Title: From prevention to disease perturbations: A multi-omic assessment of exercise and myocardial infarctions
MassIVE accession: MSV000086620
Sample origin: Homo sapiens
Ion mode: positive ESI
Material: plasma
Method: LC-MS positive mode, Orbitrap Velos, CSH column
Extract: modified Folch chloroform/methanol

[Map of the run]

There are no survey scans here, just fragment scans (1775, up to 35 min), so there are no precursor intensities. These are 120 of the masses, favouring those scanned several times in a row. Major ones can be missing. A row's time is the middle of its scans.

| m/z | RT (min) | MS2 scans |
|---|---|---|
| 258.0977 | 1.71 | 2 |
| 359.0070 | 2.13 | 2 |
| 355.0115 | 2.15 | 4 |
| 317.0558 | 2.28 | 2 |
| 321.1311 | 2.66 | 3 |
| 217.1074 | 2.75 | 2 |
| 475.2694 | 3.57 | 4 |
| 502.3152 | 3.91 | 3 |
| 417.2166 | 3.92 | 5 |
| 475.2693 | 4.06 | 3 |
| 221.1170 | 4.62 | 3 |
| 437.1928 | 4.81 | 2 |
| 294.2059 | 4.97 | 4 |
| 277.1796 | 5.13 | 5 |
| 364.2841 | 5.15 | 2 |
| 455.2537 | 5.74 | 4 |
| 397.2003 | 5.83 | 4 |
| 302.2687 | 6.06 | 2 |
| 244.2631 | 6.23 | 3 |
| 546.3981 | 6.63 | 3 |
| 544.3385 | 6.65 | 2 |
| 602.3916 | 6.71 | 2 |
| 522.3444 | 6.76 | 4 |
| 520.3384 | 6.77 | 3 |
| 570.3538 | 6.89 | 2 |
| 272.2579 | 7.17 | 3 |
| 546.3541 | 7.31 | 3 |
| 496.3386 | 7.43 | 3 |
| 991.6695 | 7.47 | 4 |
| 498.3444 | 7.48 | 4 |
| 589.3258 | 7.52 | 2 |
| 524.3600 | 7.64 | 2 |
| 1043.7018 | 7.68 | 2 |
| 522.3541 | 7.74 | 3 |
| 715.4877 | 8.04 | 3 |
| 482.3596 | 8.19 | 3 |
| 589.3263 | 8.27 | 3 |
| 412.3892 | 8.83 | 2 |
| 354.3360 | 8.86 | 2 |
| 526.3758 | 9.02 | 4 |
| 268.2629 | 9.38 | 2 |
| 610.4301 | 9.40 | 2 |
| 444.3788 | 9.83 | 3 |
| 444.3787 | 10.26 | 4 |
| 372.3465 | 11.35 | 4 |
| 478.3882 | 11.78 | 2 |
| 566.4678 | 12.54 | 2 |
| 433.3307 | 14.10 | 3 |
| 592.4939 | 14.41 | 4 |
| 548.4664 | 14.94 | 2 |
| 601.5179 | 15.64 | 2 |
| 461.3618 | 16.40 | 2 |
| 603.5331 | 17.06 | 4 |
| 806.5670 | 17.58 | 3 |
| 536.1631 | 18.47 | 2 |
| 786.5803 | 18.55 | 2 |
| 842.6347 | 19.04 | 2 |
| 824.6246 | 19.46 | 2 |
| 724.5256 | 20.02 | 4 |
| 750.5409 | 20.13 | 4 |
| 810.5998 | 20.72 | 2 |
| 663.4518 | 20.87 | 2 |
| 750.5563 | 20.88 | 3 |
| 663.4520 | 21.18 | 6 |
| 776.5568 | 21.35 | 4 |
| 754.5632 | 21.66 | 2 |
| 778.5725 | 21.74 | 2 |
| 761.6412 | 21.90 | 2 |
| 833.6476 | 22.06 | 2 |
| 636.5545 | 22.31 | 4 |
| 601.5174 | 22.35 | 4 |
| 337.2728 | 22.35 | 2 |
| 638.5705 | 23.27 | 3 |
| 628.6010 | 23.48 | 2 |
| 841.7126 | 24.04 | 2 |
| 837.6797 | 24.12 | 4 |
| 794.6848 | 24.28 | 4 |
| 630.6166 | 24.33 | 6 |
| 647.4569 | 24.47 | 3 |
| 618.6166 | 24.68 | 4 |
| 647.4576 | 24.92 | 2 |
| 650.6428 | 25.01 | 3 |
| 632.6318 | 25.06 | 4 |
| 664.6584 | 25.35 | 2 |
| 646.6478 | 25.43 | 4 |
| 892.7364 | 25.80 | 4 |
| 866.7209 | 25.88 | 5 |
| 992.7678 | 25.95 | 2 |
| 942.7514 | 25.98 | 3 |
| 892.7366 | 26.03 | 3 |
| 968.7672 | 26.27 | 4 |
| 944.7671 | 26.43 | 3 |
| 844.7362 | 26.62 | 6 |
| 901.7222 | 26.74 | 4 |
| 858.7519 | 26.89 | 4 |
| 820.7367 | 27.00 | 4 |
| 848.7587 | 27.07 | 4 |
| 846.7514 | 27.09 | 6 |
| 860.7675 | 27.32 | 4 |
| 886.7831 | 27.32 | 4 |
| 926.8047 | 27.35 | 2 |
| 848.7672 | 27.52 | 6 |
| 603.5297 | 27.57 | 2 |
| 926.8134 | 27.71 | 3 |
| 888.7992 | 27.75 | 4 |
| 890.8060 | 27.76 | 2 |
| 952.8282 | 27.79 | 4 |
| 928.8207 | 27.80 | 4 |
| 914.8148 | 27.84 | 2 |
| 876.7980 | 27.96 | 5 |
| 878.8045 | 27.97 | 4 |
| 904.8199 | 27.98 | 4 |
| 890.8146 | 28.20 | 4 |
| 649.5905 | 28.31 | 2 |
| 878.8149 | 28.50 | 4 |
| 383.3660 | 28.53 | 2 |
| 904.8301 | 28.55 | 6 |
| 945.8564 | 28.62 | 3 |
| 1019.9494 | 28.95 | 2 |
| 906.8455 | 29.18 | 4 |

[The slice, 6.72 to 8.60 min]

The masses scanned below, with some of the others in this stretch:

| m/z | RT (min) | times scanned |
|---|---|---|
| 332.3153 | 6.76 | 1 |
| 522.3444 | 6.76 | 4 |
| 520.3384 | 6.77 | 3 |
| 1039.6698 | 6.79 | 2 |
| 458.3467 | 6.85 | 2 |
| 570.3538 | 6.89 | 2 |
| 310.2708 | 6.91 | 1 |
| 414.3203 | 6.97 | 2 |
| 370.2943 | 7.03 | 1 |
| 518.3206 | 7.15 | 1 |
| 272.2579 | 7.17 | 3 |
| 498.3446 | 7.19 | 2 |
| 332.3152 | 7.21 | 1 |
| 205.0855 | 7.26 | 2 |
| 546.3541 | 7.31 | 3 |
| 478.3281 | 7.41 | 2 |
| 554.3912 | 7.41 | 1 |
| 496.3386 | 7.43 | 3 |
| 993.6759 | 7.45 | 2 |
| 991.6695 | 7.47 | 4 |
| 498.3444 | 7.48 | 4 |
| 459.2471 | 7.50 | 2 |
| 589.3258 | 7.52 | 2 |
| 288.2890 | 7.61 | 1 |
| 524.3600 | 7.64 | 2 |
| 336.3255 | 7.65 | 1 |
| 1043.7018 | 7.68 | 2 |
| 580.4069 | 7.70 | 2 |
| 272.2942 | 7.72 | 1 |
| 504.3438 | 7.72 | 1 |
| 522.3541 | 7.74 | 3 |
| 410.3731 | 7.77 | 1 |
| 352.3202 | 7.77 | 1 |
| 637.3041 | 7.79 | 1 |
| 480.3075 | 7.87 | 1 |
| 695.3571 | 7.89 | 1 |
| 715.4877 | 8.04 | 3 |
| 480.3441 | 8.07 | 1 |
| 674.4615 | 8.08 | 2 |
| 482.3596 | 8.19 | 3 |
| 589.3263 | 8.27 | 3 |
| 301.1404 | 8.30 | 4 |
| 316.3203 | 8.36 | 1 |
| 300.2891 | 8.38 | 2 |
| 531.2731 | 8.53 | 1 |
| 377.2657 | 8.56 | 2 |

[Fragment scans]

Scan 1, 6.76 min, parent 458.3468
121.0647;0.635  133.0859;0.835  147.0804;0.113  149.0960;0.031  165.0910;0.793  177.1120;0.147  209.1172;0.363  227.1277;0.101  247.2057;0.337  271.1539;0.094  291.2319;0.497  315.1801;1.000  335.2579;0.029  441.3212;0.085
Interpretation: Ion C25H48NO6+, likely [M+NH4]+ of C25H44O6; structure open. Class: Benzene and substituted derivatives.
Structure candidates for C25H44O6 [M+NH4]+, most likely first:
  CCCCCCC(C)(C)c1ccc(OCCOCCOCCOCCOCCO)cc1 43%
  CCCCCCCCCc1ccc(OCCOCCOCCOCCOCCO)cc1 11%
  CCCCCC(C)(CC)c1ccc(OCCOCCOCCOCCOCCO)cc1 4%
  CCC(C)CCC(CC)c1ccc(OCCOCCOCCOCCOCCO)cc1 4%
  something else 38%
Annotated peaks:
  121.0647 = C8H9O+
  147.0804 = C10H11O+
  165.0910 = C10H13O2+
  209.1172 = C12H17O3+
  227.1277 = C12H19O4+
  247.2057 = C17H27O+
  271.1539 = C14H23O5+
  315.1801 = C16H27O6+
  441.3212 = C25H45O6+ (loss of NH3)

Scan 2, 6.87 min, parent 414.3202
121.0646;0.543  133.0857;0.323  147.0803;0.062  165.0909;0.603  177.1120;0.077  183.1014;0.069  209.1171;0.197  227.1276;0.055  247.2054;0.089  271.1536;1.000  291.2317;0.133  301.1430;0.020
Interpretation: Ion C23H44NO5+, likely [M+NH4]+ of C23H40O5; structure open.
Annotated peaks:
  121.0646 = C8H9O+
  147.0803 = C10H11O+
  165.0909 = C10H13O2+
  183.1014 = C10H15O3+
  209.1171 = C12H17O3+
  227.1276 = C12H19O4+
  271.1536 = C14H23O5+

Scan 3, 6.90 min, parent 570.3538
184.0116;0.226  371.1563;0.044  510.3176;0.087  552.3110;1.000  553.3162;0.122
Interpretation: The ion is C30H53NO7P+. A better scan would help confirm this. Much of the strong signal is not assigned to this ion.

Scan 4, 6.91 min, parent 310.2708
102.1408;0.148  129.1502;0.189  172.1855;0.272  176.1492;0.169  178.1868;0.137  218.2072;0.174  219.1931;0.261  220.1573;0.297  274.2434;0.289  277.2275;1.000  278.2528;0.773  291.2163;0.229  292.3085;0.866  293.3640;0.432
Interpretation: Ion formula probably C17H37NNaO2+. This ion alone may not settle the call.

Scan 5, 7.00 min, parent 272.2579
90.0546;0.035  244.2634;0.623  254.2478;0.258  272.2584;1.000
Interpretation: Ion C16H34NO2+, likely [M+H]+ of C16H33NO2; structure open.
Annotated peaks:
  90.0546 = C3H8NO2+
  244.2634 = C15H34NO+ (loss of CO)
  254.2478 = C16H32NO+ (loss of H2O)
  272.2584 = C16H34NO2+ (precursor)

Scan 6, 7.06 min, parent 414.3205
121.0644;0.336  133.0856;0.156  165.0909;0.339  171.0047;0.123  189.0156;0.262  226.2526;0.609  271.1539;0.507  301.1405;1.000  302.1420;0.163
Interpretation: The ion is C23H44NO5+. A better scan would help confirm this.
Annotated peaks:
  121.0644 = C8H9O+
  165.0909 = C10H13O2+
  226.2526 = C15H32N+
  271.1539 = C14H23O5+

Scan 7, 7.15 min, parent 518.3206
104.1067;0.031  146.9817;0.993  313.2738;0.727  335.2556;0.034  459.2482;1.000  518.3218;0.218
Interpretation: Tentatively the lipid LPC 16:0 (C24H50NO7P, [M+Na]+).
Annotated peaks:
  146.9817 = C2H5NaO4P+
  313.2738 = C19H37O3+
  459.2482 = C21H41NaO7P+ (loss of C3H9N)
  518.3218 = C24H50NNaO7P+ (precursor)

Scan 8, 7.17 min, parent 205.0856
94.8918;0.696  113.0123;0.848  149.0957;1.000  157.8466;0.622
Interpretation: Ion formula probably C12H13O3+.

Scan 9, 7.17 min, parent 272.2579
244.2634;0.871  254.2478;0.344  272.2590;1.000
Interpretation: Ion C16H34NO2+, likely [M+H]+ of C16H33NO2; structure open.
Annotated peaks:
  244.2634 = C15H34NO+ (loss of CO)
  254.2478 = C16H32NO+ (loss of H2O)
  272.2590 = C16H34NO2+ (precursor)

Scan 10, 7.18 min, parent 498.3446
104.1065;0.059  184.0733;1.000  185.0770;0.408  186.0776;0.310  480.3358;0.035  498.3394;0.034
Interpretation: Ion formula probably C24H51NO7P+. What was isolated is the M+2 isotope of that ion.

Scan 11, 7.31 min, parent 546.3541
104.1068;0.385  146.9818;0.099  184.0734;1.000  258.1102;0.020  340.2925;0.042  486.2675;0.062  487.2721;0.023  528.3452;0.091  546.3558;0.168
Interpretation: Probably LPC 20:3, C28H52NO7P, as [M+H]+.
Annotated peaks:
  104.1068 = C5H14NO+
  184.0734 = C5H15NO4P+
  528.3452 = C28H51NO6P+ (loss of H2O)
  546.3558 = C28H53NO7P+ (precursor)

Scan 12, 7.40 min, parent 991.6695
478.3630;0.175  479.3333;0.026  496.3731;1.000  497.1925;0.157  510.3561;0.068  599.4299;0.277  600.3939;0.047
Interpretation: The ion is C48H101N2O14P2+. A better scan would help confirm this.

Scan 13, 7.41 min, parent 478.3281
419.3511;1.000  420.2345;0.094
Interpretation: The ion is C24H49NO6P+. A better scan would help confirm this.

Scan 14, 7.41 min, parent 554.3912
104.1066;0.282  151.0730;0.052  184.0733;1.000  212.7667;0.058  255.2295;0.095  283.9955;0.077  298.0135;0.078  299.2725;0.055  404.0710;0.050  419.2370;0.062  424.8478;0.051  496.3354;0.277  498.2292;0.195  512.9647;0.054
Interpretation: Ion formula probably C26H57N3O7P+. A better scan would help confirm this.
Annotated peaks:
  104.1066 = C5H14NO+
  184.0733 = C5H15NO4P+
  299.2725 = C22H35+

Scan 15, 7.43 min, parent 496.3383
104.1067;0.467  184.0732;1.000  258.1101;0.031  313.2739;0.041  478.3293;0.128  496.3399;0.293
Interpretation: Level 3: LPC 16:0 | C24H50NO7P | [M+H]+.
Annotated peaks:
  104.1067 = C5H14NO+
  184.0732 = C5H15NO4P+
  313.2739 = C19H37O3+
  478.3293 = C24H49NO6P+ (loss of H2O)
  496.3399 = C24H51NO7P+ (precursor)

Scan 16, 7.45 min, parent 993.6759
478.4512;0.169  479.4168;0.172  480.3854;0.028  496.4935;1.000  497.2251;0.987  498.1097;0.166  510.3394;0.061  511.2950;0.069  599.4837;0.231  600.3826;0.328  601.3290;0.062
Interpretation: Ion formula probably C48H101N2O14P2+. What was isolated is the M+2 isotope of that ion.

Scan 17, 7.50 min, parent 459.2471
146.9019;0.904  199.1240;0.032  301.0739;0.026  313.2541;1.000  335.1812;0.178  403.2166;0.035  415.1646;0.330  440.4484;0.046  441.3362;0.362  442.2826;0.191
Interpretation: Ion formula probably C21H41NaO7P+. A better scan would help confirm this.

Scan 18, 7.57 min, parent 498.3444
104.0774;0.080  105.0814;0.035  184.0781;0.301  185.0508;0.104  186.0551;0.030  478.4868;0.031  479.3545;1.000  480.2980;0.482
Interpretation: Ion formula probably C24H51NO7P+. What was isolated is the M+2 isotope of that ion.

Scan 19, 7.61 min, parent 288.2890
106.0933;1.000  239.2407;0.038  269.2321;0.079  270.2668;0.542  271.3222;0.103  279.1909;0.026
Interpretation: Ion formula probably C17H38NO2+.

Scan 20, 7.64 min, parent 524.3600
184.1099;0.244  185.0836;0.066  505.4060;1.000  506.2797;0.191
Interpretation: Ion formula probably C26H53NO7P+. What was isolated is the M+2 isotope of that ion.

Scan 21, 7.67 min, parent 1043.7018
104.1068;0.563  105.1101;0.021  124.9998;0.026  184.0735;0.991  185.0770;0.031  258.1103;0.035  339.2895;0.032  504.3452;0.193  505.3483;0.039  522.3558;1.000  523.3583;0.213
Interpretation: The ion is C52H105N2O14P2+. Class: Glycerophospholipids.
Annotated peaks:
  104.1068 = C5H14NO+
  184.0735 = C5H15NO4P+

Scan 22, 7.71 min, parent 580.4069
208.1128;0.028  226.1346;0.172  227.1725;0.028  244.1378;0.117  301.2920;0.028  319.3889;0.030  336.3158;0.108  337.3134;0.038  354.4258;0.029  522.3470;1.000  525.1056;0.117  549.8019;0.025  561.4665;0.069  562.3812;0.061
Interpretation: Ion formula probably C28H59N3O7P+. A better scan would help confirm this.

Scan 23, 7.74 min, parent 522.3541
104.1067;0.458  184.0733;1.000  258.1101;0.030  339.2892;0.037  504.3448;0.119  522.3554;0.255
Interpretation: Fragments are those of a lysophosphatidylcholine. Mass fits LPC 18:1, C26H52NO7P, as [M+H]+.
Annotated peaks:
  104.1067 = C5H14NO+
  184.0733 = C5H15NO4P+
  504.3448 = C26H51NO6P+ (loss of H2O)
  522.3554 = C26H53NO7P+ (precursor)

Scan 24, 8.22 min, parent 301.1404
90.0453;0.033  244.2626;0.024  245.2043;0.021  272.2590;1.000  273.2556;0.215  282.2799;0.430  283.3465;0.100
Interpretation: Ion formula probably C16H22NaO4+. This ion alone may not settle the call. Much of the strong signal is not assigned to this ion.

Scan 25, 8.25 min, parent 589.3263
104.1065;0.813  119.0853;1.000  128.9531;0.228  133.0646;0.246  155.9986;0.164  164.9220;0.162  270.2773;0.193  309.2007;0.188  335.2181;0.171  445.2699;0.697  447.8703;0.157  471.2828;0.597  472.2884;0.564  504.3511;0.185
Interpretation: Low-mass fragments fit 119.0853 C9H11+, 104.1065 C5H14NO+. Often a marker: 104.1065 (choline); isomers are possible.

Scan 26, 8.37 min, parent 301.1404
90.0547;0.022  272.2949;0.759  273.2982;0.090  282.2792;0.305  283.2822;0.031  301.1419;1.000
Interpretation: The ion is C16H22NaO4+. This ion alone may not settle the call.

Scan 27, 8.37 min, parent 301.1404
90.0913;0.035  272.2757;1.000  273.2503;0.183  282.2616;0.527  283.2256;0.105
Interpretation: Ion formula probably C16H22NaO4+. Much of the strong signal is not assigned to this ion.

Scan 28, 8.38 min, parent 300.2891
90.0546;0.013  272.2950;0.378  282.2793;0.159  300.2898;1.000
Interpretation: Ion C18H38NO2+, likely [M+H]+ of C18H37NO2; structure open.
Annotated peaks:
  272.2950 = C17H38NO+ (loss of CO)
  282.2793 = C18H36NO+ (loss of H2O)
  300.2898 = C18H38NO2+ (precursor)

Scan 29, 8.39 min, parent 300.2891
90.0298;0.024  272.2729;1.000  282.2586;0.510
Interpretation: The ion is C18H38NO2+.

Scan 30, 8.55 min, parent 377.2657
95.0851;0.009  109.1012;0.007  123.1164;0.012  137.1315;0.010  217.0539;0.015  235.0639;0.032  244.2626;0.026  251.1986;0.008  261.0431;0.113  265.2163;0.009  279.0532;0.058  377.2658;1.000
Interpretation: The ion is C21H38NaO4+. This ion alone may not settle the call.

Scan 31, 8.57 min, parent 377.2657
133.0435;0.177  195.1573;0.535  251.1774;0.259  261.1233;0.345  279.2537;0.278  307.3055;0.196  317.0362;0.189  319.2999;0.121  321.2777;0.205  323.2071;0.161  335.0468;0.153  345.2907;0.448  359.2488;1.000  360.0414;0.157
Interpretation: The ion is C21H38NaO4+. This ion alone may not settle the call.

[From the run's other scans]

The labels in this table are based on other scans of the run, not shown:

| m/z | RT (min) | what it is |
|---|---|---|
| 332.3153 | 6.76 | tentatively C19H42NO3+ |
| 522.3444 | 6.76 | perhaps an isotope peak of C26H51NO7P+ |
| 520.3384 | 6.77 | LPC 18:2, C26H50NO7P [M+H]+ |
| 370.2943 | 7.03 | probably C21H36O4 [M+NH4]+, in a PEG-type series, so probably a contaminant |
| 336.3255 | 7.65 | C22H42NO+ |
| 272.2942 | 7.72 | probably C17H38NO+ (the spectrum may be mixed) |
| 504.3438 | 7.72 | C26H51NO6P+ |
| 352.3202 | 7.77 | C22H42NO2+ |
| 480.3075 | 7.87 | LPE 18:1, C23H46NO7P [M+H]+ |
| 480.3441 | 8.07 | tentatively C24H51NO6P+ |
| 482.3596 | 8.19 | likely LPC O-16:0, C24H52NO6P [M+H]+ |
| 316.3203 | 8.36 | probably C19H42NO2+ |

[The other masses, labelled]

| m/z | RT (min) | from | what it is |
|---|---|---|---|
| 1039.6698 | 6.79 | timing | probably [2M+H]+ of the molecule that gives 520.3384 (LPC 18:2) |
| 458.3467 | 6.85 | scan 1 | probably C25H44O6 [M+NH4]+, in a PEG-type series, so probably a contaminant |
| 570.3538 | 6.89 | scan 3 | probably C30H53NO7P+ (the spectrum may be mixed) |
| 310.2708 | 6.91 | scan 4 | tentatively C17H37NNaO2+ |
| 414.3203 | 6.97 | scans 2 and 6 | probably C23H40O5 [M+NH4]+, in a PEG-type series, so probably a contaminant |
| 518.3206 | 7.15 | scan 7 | tentatively LPC 16:0, C24H50NO7P [M+Na]+ |
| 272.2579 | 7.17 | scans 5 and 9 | probably C16H33NO2 [M+H]+ |
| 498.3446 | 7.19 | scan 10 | perhaps an isotope peak of C24H51NO7P+ |
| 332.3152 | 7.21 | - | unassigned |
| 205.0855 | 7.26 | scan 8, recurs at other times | tentatively C12H13O3+ (perhaps background, or a peak's tail) |
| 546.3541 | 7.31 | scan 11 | likely LPC 20:3, C28H52NO7P [M+H]+ |
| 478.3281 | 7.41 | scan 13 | probably C24H49NO6P+ |
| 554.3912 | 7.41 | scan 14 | tentatively C26H57N3O7P+ |
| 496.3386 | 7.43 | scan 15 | LPC 16:0, C24H50NO7P [M+H]+ |
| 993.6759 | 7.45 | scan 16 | perhaps an isotope peak of C48H101N2O14P2+ |
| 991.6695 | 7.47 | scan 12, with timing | probably [2M+H]+ of the molecule that gives 496.3386 (LPC 16:0) |
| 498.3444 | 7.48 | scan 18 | perhaps an isotope peak of C24H51NO7P+ |
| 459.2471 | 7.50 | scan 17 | tentatively C21H41NaO7P+ |
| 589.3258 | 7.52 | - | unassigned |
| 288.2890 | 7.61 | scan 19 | tentatively C17H38NO2+ |
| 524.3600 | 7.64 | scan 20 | perhaps an isotope peak of C26H53NO7P+ |
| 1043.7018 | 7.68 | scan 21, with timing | probably [2M+H]+ of the molecule that gives 522.3541 (LPC 18:1) |
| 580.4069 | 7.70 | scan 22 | tentatively C28H59N3O7P+ |
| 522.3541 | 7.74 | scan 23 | LPC 18:1, C26H52NO7P [M+H]+ |
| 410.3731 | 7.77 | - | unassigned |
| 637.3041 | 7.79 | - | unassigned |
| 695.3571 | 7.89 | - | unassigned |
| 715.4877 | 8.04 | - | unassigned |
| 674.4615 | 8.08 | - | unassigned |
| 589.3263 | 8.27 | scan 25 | unassigned |
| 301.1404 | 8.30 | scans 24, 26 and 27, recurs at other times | tentatively C16H22NaO4+ (the spectrum may be mixed) (perhaps background, or a peak's tail) |
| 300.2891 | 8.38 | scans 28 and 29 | probably C18H37NO2 [M+H]+ |
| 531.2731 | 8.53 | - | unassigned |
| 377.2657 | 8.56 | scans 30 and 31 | probably C21H38NaO4+ |

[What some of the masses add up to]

- At 6.77 min, 2 masses probably come from one molecule, LPC 18:2 (C26H50NO7P): 520.3384 [M+H]+ and 1039.6698 [2M+H]+.
- At 7.43 min, 2 masses probably come from one molecule, LPC 16:0 (C24H50NO7P): 496.3386 [M+H]+ and 991.6695 [2M+H]+.
- At 7.74 min, 2 masses probably come from one molecule, LPC 18:1 (C26H52NO7P): 522.3541 [M+H]+ and 1043.7018 [2M+H]+.